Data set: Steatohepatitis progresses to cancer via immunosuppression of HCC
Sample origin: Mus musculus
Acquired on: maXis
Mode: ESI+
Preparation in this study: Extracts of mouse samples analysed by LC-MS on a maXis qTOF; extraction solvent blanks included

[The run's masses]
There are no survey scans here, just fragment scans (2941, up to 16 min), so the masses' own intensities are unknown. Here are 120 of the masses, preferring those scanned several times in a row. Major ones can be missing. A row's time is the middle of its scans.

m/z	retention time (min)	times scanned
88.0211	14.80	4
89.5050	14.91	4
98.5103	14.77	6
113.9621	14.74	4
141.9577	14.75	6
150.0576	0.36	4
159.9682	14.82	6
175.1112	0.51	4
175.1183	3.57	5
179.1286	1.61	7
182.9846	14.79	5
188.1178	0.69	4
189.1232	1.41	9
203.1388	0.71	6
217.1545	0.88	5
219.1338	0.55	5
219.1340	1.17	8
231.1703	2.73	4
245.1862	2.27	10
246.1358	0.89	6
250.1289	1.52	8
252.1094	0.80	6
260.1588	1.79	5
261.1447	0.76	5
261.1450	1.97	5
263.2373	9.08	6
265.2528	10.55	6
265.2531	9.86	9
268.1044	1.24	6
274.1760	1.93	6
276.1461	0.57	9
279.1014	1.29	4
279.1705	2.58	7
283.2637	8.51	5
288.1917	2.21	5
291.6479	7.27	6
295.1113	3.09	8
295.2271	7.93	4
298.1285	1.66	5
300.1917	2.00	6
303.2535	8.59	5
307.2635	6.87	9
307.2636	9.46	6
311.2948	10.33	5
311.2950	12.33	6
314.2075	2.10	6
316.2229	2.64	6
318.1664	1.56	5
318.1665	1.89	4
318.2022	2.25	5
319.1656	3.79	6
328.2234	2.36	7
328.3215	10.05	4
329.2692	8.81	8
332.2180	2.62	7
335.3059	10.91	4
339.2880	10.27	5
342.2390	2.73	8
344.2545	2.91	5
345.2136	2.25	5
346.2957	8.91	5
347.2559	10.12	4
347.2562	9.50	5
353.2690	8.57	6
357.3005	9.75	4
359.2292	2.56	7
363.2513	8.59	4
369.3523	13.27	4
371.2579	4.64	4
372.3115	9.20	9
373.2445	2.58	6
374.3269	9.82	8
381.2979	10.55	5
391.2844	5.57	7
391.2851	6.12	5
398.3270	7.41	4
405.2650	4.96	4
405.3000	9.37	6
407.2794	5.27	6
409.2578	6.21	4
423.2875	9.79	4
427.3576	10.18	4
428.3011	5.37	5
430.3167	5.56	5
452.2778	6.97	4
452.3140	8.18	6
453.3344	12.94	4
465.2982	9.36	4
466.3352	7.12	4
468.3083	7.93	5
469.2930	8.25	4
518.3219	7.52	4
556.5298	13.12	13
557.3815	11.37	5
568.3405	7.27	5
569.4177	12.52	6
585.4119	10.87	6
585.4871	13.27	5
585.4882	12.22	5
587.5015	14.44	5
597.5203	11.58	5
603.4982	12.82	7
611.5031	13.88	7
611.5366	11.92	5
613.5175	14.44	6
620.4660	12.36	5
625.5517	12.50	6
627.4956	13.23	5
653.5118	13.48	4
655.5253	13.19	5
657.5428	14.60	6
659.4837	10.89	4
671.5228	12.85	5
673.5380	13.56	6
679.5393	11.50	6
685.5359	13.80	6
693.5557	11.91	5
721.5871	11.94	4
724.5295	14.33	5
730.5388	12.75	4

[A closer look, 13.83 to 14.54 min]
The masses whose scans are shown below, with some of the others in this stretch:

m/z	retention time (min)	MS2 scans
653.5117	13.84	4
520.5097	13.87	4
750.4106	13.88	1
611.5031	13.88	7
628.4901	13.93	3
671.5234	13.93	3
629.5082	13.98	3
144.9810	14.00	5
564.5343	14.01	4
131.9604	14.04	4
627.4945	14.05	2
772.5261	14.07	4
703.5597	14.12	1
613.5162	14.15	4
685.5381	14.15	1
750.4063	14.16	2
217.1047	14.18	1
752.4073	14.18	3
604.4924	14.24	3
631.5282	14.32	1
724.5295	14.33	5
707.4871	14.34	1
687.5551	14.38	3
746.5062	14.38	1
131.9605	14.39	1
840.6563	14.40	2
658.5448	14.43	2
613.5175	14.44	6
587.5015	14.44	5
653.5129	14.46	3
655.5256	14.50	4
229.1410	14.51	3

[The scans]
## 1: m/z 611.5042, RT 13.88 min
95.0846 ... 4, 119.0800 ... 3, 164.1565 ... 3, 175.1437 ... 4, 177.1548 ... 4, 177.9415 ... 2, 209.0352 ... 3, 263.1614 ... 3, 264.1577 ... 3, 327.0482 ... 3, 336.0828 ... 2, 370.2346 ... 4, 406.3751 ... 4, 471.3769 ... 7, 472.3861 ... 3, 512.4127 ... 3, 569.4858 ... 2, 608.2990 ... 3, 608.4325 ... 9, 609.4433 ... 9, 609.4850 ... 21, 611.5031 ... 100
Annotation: Ion formula probably C40H67O4+.

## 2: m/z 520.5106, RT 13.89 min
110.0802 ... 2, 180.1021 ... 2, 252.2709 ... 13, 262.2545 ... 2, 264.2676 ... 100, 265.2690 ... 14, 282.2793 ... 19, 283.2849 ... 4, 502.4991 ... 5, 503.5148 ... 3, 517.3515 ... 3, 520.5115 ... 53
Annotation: The fragments point to ceramide: Cer 18:1;O2/16:0, C34H67NO3, [M+H-H2O]+.
Assigned peaks: 264.2676 = C18H34N+; 520.5115 = precursor

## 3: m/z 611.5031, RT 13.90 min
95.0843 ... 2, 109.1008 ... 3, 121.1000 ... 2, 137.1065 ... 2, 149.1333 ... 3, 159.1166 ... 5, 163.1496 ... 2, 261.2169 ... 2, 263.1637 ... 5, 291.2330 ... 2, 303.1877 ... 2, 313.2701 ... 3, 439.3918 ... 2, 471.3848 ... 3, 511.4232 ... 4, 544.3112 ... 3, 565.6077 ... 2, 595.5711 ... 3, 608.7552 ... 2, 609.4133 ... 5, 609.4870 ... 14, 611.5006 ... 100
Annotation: Ion formula probably C40H67O4+.

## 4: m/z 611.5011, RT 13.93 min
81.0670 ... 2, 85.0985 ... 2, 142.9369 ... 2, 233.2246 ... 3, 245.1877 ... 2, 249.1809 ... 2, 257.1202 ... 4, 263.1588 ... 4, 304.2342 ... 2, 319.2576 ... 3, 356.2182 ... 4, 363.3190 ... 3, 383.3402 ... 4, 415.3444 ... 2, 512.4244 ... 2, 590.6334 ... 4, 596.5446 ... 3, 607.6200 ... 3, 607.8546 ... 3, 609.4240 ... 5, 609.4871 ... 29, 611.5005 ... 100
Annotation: Ion formula probably C38H68NaO4+. This ion alone may not settle the call.

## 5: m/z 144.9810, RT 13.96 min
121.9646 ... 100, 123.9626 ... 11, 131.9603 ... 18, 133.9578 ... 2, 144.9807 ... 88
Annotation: Likely inorganic or metal-containing ion. Estimated probability 0.80.

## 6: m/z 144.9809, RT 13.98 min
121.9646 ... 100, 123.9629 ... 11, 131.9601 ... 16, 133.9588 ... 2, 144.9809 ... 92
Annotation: Likely inorganic or metal-containing ion. Estimated probability 0.80.

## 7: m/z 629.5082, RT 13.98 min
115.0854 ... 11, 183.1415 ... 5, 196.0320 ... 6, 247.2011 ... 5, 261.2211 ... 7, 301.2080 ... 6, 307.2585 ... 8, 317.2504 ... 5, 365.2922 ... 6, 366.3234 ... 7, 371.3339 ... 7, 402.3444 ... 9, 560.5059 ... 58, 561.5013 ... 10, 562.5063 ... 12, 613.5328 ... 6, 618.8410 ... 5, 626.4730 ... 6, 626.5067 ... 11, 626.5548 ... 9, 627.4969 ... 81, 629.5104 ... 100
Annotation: Low-mass fragments fit 115.0854 C5H11N2O+. Formula: undetermined. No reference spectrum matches.

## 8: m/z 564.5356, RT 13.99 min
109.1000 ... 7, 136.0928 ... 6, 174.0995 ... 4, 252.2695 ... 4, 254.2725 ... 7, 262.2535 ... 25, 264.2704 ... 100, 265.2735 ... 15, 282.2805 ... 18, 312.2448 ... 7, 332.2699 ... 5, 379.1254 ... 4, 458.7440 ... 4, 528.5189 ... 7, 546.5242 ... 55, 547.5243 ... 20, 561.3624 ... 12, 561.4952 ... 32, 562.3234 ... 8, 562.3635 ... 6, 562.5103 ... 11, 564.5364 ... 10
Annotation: The ion is C36H70NO3+. This scan alone may not settle the call.

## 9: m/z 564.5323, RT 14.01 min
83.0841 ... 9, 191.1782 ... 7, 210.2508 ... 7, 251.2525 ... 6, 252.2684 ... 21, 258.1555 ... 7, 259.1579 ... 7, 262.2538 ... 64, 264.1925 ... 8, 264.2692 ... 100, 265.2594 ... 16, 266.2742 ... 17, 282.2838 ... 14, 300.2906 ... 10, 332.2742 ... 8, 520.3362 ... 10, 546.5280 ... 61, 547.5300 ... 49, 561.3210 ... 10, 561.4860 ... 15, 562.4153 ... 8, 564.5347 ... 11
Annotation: Ion formula probably C36H70NO3+. This scan alone may not settle the call.

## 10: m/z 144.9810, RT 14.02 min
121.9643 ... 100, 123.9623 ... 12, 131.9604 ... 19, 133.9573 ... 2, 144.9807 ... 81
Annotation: Likely inorganic or metal-containing ion. Estimated probability 0.80.

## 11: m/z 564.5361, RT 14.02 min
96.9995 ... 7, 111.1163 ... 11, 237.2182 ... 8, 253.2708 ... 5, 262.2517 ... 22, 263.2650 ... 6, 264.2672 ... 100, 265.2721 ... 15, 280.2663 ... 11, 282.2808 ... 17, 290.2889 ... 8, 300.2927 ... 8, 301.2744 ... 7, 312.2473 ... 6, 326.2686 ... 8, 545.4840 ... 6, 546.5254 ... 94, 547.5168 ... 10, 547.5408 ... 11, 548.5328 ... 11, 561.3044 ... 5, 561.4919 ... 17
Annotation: Probably Cer 36:2;O2, C36H69NO3, as [M+H]+.

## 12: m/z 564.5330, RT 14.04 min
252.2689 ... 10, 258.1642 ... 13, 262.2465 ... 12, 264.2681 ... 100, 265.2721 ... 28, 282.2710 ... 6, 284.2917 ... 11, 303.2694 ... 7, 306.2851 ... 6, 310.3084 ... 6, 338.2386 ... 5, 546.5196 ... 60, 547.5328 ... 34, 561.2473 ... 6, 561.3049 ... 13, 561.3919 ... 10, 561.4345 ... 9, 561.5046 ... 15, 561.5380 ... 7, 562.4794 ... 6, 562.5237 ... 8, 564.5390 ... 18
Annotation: Ion C36H70NO3+, likely [M+H]+ of C36H69NO3; structure open. Estimated probability 0.78. Class: Sphingolipids.
Assigned peaks: 264.2681 = C18H34N+; 310.3084 = C20H40NO+; 546.5196 = C36H68NO2+; 564.5390 = precursor

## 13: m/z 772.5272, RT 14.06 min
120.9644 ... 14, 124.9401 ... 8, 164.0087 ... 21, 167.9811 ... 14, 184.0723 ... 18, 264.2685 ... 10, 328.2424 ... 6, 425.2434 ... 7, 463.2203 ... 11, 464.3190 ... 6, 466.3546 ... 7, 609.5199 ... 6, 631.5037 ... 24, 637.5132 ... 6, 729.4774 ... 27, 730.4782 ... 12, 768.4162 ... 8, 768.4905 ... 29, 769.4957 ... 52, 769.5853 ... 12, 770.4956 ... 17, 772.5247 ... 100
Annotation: Ion formula probably C43H76NNaO7P+. Estimated probability 0.82. Class: Glycerophospholipids. This ion alone may not settle the call.
Assigned peaks: 167.9811 = C4H4NNaO3P+; 264.2685 = C18H34N+; 425.2434 = C23H38O5P+; 729.4774 = C41H71NaO7P+; 772.5247 = precursor

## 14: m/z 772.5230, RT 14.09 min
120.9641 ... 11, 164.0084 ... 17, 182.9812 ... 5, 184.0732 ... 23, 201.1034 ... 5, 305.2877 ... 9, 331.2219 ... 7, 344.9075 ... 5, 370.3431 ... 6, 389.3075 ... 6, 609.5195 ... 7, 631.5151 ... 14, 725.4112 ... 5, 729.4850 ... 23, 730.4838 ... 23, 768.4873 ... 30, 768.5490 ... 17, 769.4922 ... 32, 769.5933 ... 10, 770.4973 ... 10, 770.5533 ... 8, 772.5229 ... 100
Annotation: Ion formula probably C43H76NNaO7P+. This scan alone may not settle the call.

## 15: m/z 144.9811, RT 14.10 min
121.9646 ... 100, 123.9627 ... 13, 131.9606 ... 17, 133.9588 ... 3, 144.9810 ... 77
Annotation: Likely inorganic or metal-containing ion. Estimated probability 0.80.

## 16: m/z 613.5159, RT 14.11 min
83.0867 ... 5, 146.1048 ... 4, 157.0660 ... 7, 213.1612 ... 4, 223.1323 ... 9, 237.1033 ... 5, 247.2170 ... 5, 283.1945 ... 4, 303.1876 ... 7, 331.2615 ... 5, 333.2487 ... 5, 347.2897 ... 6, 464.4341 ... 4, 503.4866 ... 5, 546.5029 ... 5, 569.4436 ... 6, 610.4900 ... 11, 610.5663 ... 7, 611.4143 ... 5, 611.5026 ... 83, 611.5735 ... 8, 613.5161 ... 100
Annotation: Ion formula probably C40H69O4+. This scan alone may not settle the call.

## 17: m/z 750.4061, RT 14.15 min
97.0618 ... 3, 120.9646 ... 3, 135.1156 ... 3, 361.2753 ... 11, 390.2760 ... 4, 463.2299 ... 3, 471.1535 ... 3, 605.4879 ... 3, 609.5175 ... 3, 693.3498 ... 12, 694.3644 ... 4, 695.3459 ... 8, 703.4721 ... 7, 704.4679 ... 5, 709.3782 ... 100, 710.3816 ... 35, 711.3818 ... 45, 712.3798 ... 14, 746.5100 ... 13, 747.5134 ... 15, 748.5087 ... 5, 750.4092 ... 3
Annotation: Ranked ion formulas (unconfirmed): C39H60NO13+ 0.40. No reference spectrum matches.

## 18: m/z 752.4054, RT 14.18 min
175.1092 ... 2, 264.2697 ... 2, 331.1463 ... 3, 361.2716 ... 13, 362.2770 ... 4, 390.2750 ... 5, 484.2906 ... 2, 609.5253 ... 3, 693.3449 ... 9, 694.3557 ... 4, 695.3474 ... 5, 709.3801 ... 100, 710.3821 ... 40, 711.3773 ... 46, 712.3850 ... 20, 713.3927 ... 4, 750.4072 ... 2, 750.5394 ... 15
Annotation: Formula only (level 4): ion C41H51FN9O4+; adduct uncertain.
Assigned peaks: 709.3801 = C39H48FN9O3+•; 711.3773 = C39H48FN8O4+; 712.3850 = C39H49FN8O4+•; 713.3927 = C39H50FN8O4+

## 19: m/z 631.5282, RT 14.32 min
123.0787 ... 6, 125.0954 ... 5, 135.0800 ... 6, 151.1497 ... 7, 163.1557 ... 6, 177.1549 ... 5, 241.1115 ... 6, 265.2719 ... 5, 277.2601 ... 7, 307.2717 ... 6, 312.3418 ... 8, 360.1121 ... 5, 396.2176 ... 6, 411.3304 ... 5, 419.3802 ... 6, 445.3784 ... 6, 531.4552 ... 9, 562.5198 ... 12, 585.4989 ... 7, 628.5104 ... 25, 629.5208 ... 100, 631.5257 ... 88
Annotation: Ion formula probably C40H71O5+. This scan alone may not settle the call.

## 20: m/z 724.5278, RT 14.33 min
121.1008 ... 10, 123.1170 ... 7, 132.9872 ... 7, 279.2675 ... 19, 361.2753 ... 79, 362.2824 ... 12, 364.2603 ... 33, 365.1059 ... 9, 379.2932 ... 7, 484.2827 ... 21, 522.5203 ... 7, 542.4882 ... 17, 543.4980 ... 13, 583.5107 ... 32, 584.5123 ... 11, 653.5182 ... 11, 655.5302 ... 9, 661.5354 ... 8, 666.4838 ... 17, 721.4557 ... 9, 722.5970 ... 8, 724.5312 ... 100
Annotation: Low-mass fragments fit 123.1170 C9H15+, 121.1008 C9H13+. Formula: undetermined. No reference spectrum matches.

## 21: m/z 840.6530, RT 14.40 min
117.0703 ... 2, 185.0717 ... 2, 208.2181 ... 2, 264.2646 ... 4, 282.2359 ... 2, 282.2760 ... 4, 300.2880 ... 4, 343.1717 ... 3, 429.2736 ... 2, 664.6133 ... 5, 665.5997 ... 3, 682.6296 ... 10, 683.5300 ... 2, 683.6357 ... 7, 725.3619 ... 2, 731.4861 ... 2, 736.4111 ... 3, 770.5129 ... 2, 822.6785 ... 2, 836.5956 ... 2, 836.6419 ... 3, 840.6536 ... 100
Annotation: Ion formula probably C48H90NO10+. This scan alone may not settle the call.

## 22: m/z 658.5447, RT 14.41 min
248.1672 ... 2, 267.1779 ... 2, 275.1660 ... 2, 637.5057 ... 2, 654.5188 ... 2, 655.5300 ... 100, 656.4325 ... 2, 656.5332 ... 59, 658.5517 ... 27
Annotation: Ion formula probably C40H74NaO5+. What was isolated is the M+1 isotope of that ion.

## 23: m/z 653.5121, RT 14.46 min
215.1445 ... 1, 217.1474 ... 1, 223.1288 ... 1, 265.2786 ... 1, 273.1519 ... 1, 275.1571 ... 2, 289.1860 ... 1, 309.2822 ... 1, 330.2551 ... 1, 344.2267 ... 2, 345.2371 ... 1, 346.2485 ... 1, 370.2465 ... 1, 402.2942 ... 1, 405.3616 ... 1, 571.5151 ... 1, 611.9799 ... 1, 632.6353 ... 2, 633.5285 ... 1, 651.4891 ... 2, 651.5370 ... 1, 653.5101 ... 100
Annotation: Ion formula probably C40H70NaO5+. This ion alone may not settle the call.

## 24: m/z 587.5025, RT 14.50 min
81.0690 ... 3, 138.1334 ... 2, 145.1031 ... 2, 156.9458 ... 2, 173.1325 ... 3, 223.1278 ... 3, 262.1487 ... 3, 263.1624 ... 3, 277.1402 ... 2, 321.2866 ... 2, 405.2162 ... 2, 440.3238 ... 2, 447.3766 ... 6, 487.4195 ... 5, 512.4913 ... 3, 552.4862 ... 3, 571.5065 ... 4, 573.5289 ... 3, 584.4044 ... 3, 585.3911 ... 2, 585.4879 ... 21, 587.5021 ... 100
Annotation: Ion formula probably C38H67O4+. This scan alone may not settle the call.

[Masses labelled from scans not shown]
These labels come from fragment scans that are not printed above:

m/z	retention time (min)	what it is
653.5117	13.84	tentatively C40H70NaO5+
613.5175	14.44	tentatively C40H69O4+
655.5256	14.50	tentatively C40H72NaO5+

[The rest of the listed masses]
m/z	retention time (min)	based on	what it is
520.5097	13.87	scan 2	Cer 18:1;O2/16:0, C34H67NO3 [M+H-H2O]+
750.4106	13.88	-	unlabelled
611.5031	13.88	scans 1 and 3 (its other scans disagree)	tentatively C40H67O4+
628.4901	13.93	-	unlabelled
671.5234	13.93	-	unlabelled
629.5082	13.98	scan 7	unlabelled
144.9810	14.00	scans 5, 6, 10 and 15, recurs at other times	probably an inorganic or metal-containing ion (perhaps background, or a peak's tail)
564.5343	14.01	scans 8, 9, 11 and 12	likely Cer 36:2;O2, C36H69NO3 [M+H]+
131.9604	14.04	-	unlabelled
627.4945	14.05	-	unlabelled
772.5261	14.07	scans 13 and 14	tentatively C43H76NNaO7P+
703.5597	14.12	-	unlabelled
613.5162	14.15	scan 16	tentatively C40H69O4+
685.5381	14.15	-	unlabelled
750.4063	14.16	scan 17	unlabelled
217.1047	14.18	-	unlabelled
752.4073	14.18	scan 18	C41H51FN9O4+
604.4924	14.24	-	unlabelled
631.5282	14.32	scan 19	tentatively C40H71O5+
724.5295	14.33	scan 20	unlabelled
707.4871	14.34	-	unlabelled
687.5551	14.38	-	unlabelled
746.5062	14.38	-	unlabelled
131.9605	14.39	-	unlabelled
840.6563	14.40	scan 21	tentatively C48H90NO10+
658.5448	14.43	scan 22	perhaps an isotope peak of C40H74NaO5+
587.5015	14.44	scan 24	tentatively C38H67O4+
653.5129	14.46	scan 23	tentatively C40H70NaO5+
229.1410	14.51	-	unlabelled